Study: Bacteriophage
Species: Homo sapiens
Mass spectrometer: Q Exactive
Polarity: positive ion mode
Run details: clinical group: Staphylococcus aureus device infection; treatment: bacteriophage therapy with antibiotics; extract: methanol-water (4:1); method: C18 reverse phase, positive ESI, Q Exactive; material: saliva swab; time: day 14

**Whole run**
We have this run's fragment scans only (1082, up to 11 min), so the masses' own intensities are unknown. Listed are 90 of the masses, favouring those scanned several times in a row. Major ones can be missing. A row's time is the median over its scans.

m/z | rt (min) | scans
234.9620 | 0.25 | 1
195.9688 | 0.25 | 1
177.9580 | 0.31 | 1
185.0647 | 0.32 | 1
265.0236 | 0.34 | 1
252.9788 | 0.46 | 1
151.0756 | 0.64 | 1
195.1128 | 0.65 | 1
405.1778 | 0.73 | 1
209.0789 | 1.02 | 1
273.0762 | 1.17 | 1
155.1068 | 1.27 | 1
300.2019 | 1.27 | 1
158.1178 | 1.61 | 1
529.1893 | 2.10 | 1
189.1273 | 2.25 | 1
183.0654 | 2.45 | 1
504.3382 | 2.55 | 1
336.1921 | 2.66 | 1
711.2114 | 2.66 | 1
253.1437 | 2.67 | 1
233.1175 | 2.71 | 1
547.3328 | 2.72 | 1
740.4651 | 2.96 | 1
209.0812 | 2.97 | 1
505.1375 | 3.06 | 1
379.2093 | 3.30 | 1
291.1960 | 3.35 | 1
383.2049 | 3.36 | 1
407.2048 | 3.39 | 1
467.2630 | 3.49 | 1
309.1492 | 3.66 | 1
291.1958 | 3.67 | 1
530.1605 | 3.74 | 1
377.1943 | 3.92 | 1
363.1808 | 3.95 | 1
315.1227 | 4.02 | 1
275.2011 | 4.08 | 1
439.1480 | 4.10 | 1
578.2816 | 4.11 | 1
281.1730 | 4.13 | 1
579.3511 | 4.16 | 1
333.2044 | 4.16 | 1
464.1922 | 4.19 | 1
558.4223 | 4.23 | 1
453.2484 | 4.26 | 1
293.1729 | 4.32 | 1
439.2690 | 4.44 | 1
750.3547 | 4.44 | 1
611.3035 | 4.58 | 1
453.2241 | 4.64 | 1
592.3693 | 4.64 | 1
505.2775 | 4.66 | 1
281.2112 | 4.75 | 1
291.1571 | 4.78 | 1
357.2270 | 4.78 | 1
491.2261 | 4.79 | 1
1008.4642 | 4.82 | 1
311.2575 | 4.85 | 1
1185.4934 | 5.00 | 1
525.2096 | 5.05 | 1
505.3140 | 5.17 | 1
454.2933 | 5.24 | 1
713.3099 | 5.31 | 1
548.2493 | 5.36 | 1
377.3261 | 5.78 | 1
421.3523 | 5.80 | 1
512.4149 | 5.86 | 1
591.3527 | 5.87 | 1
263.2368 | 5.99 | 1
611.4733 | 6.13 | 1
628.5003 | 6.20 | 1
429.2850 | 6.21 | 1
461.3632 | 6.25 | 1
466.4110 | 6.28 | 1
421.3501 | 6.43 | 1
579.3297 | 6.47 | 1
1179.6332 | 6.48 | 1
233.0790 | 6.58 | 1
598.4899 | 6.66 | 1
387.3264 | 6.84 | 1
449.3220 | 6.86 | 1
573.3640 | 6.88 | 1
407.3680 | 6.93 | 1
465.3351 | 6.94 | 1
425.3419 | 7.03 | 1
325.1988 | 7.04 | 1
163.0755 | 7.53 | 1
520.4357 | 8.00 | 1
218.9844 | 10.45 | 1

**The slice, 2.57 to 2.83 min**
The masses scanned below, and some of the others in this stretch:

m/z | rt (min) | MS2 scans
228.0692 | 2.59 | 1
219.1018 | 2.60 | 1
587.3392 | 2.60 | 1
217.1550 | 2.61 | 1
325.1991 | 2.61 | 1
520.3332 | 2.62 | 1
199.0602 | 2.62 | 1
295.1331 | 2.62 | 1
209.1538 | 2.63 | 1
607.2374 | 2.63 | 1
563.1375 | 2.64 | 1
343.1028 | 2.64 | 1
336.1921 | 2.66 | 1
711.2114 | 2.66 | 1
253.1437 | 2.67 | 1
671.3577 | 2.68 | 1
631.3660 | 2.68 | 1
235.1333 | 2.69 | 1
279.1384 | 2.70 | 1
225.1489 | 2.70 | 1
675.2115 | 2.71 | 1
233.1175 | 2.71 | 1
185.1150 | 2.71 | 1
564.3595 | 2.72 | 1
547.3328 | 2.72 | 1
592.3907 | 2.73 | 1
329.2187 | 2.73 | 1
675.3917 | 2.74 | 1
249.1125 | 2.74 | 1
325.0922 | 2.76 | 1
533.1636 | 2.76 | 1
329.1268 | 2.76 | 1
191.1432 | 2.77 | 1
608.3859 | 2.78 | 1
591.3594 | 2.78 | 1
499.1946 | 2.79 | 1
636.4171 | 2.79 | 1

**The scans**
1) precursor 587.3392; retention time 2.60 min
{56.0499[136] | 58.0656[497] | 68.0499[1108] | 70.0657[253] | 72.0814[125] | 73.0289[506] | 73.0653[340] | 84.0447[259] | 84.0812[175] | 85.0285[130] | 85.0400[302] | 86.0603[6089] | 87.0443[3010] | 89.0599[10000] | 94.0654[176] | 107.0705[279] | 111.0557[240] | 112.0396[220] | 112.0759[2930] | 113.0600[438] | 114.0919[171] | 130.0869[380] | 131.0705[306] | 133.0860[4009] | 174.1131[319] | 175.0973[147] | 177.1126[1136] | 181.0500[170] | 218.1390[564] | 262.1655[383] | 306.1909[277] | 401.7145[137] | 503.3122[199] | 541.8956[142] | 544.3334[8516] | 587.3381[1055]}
Precursor loses HNCO to 544.3334. Fragments with one fitting formula: 133.0860 C6H13O3+, 112.0759 C6H10NO+, 89.0599 C4H9O2+, 87.0443 C4H7O2+, 86.0603 C4H8NO+, 73.0289 C3H5O2+, 68.0499 C4H6N+. Commonly read as 133.0860 (polyethylene glycol unit), 89.0599 (polyethylene glycol unit), though other structures fit. Formula candidates: C25H51N2O13+, score 0.22. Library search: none.

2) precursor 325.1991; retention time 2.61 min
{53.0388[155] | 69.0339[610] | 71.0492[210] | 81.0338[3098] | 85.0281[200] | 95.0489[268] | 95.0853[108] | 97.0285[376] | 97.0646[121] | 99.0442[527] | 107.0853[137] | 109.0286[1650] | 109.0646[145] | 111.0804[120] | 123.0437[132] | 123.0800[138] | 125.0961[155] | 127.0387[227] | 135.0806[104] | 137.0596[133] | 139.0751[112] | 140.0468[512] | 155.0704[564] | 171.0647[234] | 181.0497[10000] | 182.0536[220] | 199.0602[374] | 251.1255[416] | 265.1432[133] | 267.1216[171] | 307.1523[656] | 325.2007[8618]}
Best ion formula, uncertain: C16H30NaO5+. A better scan would help confirm this.

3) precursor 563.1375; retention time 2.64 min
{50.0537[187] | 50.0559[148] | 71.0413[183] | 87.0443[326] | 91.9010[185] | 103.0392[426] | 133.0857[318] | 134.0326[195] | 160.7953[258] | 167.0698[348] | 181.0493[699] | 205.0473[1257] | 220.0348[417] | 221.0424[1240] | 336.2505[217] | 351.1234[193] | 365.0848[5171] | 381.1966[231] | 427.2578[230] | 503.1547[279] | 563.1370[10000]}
[M+Na]+ of C24H28O14; a weak lead is COc1cc(C(=O)OCC2OC(Oc3c(OC)cc(C(=O)O)cc3OC)C(O)C(O)C2O)cc(OC)c1O or something close to it. Likely class: Tannins.
Fragment ions: 87.0443 = C4H7O2+; 103.0392 = C4H7O3+; 133.0857 = C6H13O3+; 167.0698 = C9H11O3+; 181.0493 = C9H9O4+; 205.0473 = C9H10NaO4+; 221.0424 = C9H10NaO5+; 365.0848 = C15H18NaO9+ loss of C9H10O5; 563.1370 = C24H28NaO14+ (precursor)

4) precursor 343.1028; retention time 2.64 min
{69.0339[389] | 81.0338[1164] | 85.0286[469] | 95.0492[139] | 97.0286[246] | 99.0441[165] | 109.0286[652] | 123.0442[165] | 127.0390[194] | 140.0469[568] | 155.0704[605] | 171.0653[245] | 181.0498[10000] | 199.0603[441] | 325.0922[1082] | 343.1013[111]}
[M+H-H2O]+ of C15H20O10; a weak lead is COc1cc(C(=O)OCC2OC(O)C(O)C(O)C2O)cc(OC)c1O or something close to it. Likely class: Tannins.
Fragment ions: 81.0338 = C5H5O+; 85.0286 = C4H5O2+; 109.0286 = C6H5O2+; 155.0704 = C8H11O3+ loss of C7H8O6; 181.0498 = C9H9O4+ loss of C6H10O5; 199.0603 = C9H11O5+ loss of C6H8O4; 325.0922 = C15H17O8+ loss of H2O; 343.1013 = C15H19O9+ (precursor)

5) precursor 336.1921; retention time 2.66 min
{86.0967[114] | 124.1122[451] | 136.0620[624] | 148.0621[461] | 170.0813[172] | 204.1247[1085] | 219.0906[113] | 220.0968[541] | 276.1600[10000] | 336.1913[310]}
Formula candidates: C17H26N3O4+, score 0.68. The first would be C17H25N3O4 as [M+H]+. Under C17H26N3O4+: assigned product ions: 276.1600 C16H22NO3+, 220.0968 C12H14NO3+, 124.1122 C8H14N+. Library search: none.

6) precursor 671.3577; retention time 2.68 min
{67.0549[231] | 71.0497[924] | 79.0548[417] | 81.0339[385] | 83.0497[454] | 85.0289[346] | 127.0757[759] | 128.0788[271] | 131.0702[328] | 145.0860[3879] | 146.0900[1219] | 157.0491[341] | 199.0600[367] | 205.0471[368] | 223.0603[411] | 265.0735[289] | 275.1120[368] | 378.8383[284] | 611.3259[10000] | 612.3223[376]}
Fragments with one fitting formula: 145.0860 C7H13O3+, 127.0757 C7H11O2+, 71.0497 C4H7O+. No confident formula. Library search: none.

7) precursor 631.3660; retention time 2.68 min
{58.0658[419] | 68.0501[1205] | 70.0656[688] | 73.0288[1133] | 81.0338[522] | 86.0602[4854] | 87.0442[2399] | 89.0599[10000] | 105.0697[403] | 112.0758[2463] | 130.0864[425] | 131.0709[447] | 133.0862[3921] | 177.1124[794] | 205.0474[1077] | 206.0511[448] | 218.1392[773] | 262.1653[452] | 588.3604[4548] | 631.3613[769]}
Precursor loses HNCO to 588.3604. Fragments with one fitting formula: 133.0862 C6H13O3+, 112.0758 C6H10NO+, 89.0599 C4H9O2+, 87.0442 C4H7O2+, 86.0602 C4H8NO+, 81.0338 C5H5O+, 73.0288 C3H5O2+, 70.0656 C4H8N+, 68.0501 C4H6N+. Commonly read as 133.0862 (polyethylene glycol unit), 89.0599 (polyethylene glycol unit), though other structures fit. No confident formula. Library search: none.

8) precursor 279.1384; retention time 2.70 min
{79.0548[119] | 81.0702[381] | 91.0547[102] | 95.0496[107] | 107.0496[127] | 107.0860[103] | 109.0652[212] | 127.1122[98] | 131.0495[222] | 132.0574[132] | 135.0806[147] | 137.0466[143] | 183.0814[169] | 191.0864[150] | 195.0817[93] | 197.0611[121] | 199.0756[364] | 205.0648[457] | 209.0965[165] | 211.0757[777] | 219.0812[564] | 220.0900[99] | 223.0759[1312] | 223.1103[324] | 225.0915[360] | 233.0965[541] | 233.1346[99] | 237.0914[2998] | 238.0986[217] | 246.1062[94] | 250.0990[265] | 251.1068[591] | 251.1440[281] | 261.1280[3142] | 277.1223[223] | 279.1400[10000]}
Composition C19H19O2+; not identified further.
Fragment ions: 81.0702 = C6H9+ loss of C13H10O2; 107.0496 = C7H7O+ loss of C12H12O; 109.0652 = C7H9O+ loss of C12H10O; 131.0495 = C9H7O+ loss of C10H12O; 135.0806 = C9H11O+ loss of C10H8O; 183.0814 = C13H11O+ loss of C6H8O; 191.0864 = C15H11+ loss of C4H8O2; 199.0756 = C13H11O2+ loss of C6H8; 205.0648 = C15H9O+ loss of C4H10O; 209.0965 = C15H13O+ loss of C4H6O; 211.0757 = C14H11O2+ loss of C5H8; 219.0812 = C16H11O+ loss of C3H8O; 223.0759 = C15H11O2+ loss of C4H8; 225.0915 = C15H13O2+ loss of C4H6; 233.0965 = C17H13O+ loss of C2H6O; 237.0914 = C16H13O2+ loss of C3H6; 251.1068 = C17H15O2+ loss of C2H4; 251.1440 = C18H19O+ loss of CO; 261.1280 = C19H17O+ loss of H2O; 279.1400 = C19H19O2+ (precursor)

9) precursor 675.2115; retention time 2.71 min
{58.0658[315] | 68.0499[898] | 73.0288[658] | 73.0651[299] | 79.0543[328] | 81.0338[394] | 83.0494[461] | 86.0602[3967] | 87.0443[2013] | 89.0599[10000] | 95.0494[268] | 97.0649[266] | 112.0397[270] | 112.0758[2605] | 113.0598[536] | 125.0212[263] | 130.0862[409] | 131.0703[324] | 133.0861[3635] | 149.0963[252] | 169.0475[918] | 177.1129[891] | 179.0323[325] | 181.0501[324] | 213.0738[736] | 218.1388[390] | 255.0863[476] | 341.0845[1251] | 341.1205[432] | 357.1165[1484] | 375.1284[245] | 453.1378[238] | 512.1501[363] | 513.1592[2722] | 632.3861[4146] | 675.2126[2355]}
Ion C27H40NaO18+, likely [M+Na]+ of C27H40O18; structure open. A better scan would help confirm this.
Fragment ions: 73.0288 = C3H5O2+; 83.0494 = C5H7O+; 87.0443 = C4H7O2+; 89.0599 = C4H9O2+; 113.0598 = C6H9O2+; 133.0861 = C6H13O3+; 169.0475 = C6H10NaO4+; 177.1129 = C8H17O4+; 213.0738 = C8H14NaO5+; 255.0863 = C12H15O6+; 341.0845 = C13H18NaO9+; 341.1205 = C14H22NaO8+; 357.1165 = C14H22NaO9+; 513.1592 = C21H30NaO13+ loss of C6H10O5; 675.2126 = C27H40NaO18+ (precursor)

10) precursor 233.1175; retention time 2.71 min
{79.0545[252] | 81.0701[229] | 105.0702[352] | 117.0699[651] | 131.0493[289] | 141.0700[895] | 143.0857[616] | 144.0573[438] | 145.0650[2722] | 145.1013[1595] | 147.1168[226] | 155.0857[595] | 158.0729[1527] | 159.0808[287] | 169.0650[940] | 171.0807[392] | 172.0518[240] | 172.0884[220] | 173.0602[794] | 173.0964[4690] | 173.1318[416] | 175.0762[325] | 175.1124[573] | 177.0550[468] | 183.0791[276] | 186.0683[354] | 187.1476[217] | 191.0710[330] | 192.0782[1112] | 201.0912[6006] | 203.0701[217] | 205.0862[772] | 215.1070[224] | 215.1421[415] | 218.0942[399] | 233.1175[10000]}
Composition C14H17O3+; not identified further.
Fragment ions: 79.0545 = C6H7+ loss of C8H10O3; 105.0702 = C8H9+ loss of C6H8O3; 117.0699 = C9H9+ loss of C5H8O3; 131.0493 = C9H7O+ loss of C5H10O2; 141.0700 = C11H9+ loss of C3H8O3; 143.0857 = C11H11+ loss of C3H6O3; 145.0650 = C10H9O+ loss of C4H8O2; 145.1013 = C11H13+ loss of C3H4O3; 155.0857 = C12H11+ loss of C2H6O3; 158.0729 = C11H10O+•; 159.0808 = C11H11O+ loss of C3H6O2; 169.0650 = C12H9O+; 171.0807 = C12H11O+ loss of C2H6O2; 173.0602 = C11H9O2+ loss of C3H8O; 173.0964 = C12H13O+ loss of C2H4O2; 175.0762 = C11H11O2+ loss of C3H6O; 175.1124 = C12H15O+ loss of C2H2O2; 177.0550 = C10H9O3+ loss of C4H8; 191.0710 = C11H11O3+ loss of C3H6; 192.0782 = C11H12O3+•; 201.0912 = C13H13O2+ loss of CH4O; 205.0862 = C12H13O3+ loss of C2H4; 233.1175 = C14H17O3+ (precursor)

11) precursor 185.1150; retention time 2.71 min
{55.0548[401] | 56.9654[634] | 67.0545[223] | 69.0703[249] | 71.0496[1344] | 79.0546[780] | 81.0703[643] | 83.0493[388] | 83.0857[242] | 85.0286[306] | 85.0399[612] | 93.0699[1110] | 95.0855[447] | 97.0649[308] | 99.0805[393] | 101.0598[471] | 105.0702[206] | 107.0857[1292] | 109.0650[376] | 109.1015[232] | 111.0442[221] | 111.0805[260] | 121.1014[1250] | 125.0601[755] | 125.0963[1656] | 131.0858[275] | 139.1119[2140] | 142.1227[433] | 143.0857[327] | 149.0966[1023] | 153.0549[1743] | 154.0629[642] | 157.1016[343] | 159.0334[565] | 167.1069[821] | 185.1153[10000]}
Fragments with one fitting formula: 125.0601 C7H9O2+, 111.0805 C7H11O+, 111.0442 C6H7O2+, 109.0650 C7H9O+. No confident formula. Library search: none.

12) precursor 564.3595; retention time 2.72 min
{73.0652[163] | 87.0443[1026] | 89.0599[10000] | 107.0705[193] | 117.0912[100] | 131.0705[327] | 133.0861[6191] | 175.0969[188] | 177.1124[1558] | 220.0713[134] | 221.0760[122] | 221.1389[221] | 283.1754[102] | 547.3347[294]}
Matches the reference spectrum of dodecaethylene glycol. Formula C24H50O13, ion [M+NH4]+, structure C(COCCOCCOCCOCCOCCOCCOCCOCCOCCOCCO)OCCO. Belongs to Organic oxygen compounds > Organooxygen compounds.
Fragment ions: 73.0652 = C4H9O+; 87.0443 = C4H7O2+; 89.0599 = C4H9O2+ (piece *CCOCCO); 117.0912 = C6H13O2+; 131.0705 = C6H11O3+; 133.0861 = C6H13O3+ (piece *CCOCCOCCO); 175.0969 = C8H15O4+; 177.1124 = C8H17O4+ (piece *CCOCCOCCOCCO); 221.1389 = C10H21O5+ (piece *CCOCCOCCOCCOCCO); 547.3347 = C24H51O13+ loss of NH3

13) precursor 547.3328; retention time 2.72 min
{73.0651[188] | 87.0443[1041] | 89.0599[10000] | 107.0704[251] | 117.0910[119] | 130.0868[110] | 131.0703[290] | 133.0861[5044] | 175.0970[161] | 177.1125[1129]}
Elutes with scan 12, and the two masses fit one molecule, C24H50O13, as [M+NH4]+ there and [M+H]+ here. Tentatively dodecaethylene glycol, OCCOCCOCCOCCOCCOCCOCCOCCOCCOCCOCCOCCO (C24H50O13, [M+H]+). Likely class: Organooxygen compounds.
Possible structures for C24H50O13 [M+H]+ (probability): dodecaethylene glycol, OCCOCCOCCOCCOCCOCCOCCOCCOCCOCCOCCOCCO: 0.61; other: 0.39
Fragment ions: 87.0443 = C4H7O2+; 89.0599 = C4H9O2+; 133.0861 = C6H13O3+; 177.1125 = C8H17O4+

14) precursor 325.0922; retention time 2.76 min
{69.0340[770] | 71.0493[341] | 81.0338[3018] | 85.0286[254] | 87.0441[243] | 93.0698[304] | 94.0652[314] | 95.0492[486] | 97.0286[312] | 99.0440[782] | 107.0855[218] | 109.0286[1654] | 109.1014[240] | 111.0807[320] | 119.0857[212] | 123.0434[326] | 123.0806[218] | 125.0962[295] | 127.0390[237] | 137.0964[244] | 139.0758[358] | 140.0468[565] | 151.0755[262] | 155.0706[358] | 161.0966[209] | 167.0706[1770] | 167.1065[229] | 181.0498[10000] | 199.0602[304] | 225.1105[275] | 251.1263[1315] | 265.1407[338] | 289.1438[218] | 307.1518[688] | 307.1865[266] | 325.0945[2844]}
Composition C15H17O8+; not identified further.
Possible structures for C15H20O10 [M+H-2H2O]+ (probability): COc1cc(C(=O)OCC2OC(O)C(O)C(O)C2O)cc(OC)c1O: 0.28; other: 0.72
Fragment ions: 69.0340 = C4H5O+; 81.0338 = C5H5O+; 95.0492 = C6H7O+; 99.0440 = C5H7O2+; 109.0286 = C6H5O2+; 167.0706 = C9H11O3+ loss of C6H6O5; 181.0498 = C9H9O4+ loss of C6H8O4; 325.0945 = C15H17O8+ (precursor)

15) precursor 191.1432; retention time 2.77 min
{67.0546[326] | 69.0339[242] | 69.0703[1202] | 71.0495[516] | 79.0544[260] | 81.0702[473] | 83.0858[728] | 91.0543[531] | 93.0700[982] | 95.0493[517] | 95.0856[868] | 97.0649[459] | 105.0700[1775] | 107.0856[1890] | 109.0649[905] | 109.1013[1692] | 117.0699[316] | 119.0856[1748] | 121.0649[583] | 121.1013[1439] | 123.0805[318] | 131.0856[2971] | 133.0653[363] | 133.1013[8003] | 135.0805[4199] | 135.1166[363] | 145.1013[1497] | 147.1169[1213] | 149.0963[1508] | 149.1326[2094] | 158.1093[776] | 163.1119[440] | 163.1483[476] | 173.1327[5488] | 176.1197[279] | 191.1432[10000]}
Level 3: related to the [M+H]+ ion of b-Caryophyllene oxide, C=C1CCC2OC2(C)CCC2C1CC2(C)C, with -C2H6 (-30.0470 Da). So [M+H]+ of C13H18O. Treat the relationship as a lead only.
Fragment ions: 67.0546 = C5H7+ loss of C8H12O; 69.0703 = C5H9+ loss of C8H10O; 79.0544 = C6H7+ loss of C7H12O; 81.0702 = C6H9+ loss of C7H10O; 83.0858 = C6H11+ loss of C7H8O; 91.0543 = C7H7+ loss of C6H12O; 93.0700 = C7H9+ loss of C6H10O; 95.0493 = C6H7O+ loss of C7H12; 95.0856 = C7H11+ loss of C6H8O; 97.0649 = C6H9O+ loss of C7H10; 105.0700 = C8H9+ loss of C5H10O; 107.0856 = C8H11+ loss of C5H8O; 109.0649 = C7H9O+ loss of C6H10; 109.1013 = C8H13+ loss of C5H6O; 117.0699 = C9H9+ loss of C4H10O; 119.0856 = C9H11+ loss of C4H8O; 121.0649 = C8H9O+ loss of C5H10; 121.1013 = C9H13+ loss of C4H6O; 123.0805 = C8H11O+ loss of C5H8; 131.0856 = C10H11+ loss of C3H8O; 133.1013 = C10H13+ loss of C3H6O; 135.0805 = C9H11O+ loss of C4H8; 135.1166 = C10H15+ loss of C3H4O; 145.1013 = C11H13+ loss of C2H6O; 147.1169 = C11H15+ loss of C2H4O; 149.0963 = C10H13O+ loss of C3H6; 149.1326 = C11H17+ loss of C2H2O; 163.1483 = C12H19+ loss of CO; 173.1327 = C13H17+ loss of H2O; 191.1432 = C13H19O+ (precursor)

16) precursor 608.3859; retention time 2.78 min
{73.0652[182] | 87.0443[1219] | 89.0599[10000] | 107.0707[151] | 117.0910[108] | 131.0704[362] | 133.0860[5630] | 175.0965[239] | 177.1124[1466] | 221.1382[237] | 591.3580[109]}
Tentative: HO-PEG13-OH (C26H54O14, [M+NH4]+), C(COCCOCCOCCOCCOCCOCCOCCO)OCCOCCOCCOCCOCCO, or a close isomer.
Fragment ions: 73.0652 = C4H9O+; 87.0443 = C4H7O2+; 89.0599 = C4H9O2+; 117.0910 = C6H13O2+; 133.0860 = C6H13O3+; 177.1124 = C8H17O4+; 221.1382 = C10H21O5+

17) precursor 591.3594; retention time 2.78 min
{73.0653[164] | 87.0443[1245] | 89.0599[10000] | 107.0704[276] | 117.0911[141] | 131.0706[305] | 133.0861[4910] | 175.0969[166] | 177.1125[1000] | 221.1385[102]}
Comes out with scan 16, and together they fit one molecule, C26H54O14, as [M+NH4]+ there and [M+H]+ here. Putatively HO-PEG13-OH (C26H54O14, [M+H]+): OCCOCCOCCOCCOCCOCCOCCOCCOCCOCCOCCOCCOCCO No standard was run, so an isomer is possible.
Fragment ions: 87.0443 = C4H7O2+; 89.0599 = C4H9O2+ (piece *CCOCCO); 117.0911 = C6H13O2+; 131.0706 = C6H11O3+; 133.0861 = C6H13O3+ (piece *CCOCCOCCO); 175.0969 = C8H15O4+; 177.1125 = C8H17O4+ (piece *CCOCCOCCOCCO); 221.1385 = C10H21O5+ (piece *CCOCCOCCOCCOCCO)

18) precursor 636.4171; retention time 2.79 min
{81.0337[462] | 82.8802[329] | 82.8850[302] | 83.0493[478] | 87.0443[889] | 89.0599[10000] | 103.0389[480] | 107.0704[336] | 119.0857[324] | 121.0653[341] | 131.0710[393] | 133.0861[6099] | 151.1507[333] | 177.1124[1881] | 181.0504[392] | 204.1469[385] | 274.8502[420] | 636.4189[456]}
Ion C28H62NO14+, likely [M+NH4]+ of C28H58O14; structure open. Likely class: Organooxygen compounds.
Possible structures for C28H58O14 [M+NH4]+ (probability): CCOCCOCCOCCOCCOCCOCCOCCOCCOCCOCCOCCOCCOCCO: 0.19; OCCOCCOCCOCCOCCOCCOCCCCOCCOCCOCCOCCOCCOCCO (in silico): 0.13; other: 0.68
Fragment ions: 81.0337 = C5H5O+; 83.0493 = C5H7O+; 87.0443 = C4H7O2+; 89.0599 = C4H9O2+; 103.0389 = C4H7O3+; 133.0861 = C6H13O3+; 177.1124 = C8H17O4+; 636.4189 = C28H62NO14+ (precursor)

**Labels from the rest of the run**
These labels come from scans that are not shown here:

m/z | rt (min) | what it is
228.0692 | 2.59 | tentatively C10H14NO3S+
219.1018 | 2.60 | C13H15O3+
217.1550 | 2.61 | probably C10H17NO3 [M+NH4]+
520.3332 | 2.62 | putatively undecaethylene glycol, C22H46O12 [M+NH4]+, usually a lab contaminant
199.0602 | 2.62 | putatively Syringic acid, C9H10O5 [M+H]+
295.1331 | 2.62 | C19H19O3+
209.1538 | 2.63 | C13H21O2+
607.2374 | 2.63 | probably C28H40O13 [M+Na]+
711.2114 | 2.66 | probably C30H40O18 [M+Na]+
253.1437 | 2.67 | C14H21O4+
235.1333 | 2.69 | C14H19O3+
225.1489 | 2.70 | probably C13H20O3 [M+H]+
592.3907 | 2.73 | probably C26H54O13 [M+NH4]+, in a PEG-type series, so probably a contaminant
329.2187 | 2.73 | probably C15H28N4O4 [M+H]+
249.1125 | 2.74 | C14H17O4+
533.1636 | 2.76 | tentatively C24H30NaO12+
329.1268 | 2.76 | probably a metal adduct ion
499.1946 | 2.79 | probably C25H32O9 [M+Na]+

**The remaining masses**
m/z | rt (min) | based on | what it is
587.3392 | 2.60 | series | likely an ethoxylated polymer, one of a series with steps of C2H4O
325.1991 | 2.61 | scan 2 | tentatively C16H30NaO5+
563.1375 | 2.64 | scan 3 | tentatively COc1cc(C(=O)OCC2OC(Oc3c(OC)cc(C(=O)O)cc3OC)C(O)C(O)C2O)cc(OC)c1O or an isomer, C24H28O14 [M+Na]+
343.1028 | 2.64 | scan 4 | tentatively COc1cc(C(=O)OCC2OC(O)C(O)C(O)C2O)cc(OC)c1O or an isomer, C15H20O10 [M+H-H2O]+
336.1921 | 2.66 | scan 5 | not assigned
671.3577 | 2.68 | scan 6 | not assigned
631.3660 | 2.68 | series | likely an ethoxylated polymer, one of a series with steps of C2H4O
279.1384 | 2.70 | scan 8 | C19H19O2+
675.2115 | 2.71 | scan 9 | probably C27H40O18 [M+Na]+
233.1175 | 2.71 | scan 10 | C14H17O3+
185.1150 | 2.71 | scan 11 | not assigned
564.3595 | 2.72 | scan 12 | putatively dodecaethylene glycol, C24H50O13 [M+NH4]+, usually a lab contaminant
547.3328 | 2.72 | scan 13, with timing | probably [M+H]+ of the molecule that gives 564.3595 (putatively dodecaethylene glycol), usually a lab contaminant
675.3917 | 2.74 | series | likely an ethoxylated polymer, one of a series with steps of C2H4O
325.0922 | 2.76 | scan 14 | C15H17O8+
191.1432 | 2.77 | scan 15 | probably C13H18O [M+H]+
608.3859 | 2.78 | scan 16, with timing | probably [M+NH4]+ of the molecule that gives 591.3594 (putatively HO-PEG13-OH), usually a lab contaminant
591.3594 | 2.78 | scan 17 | putatively HO-PEG13-OH, C26H54O14 [M+H]+, usually a lab contaminant
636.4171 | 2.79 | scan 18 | probably C28H58O14 [M+NH4]+, in a PEG-type series, so probably a contaminant

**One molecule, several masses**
- At 2.72 min, 2 masses probably come from one molecule, putatively dodecaethylene glycol (C24H50O13), usually a lab contaminant: 564.3595 [M+NH4]+ and 547.3328 [M+H]+.
- At 2.78 min, 2 masses probably come from one molecule, putatively HO-PEG13-OH (C26H54O14), usually a lab contaminant: 591.3594 [M+H]+ and 608.3859 [M+NH4]+.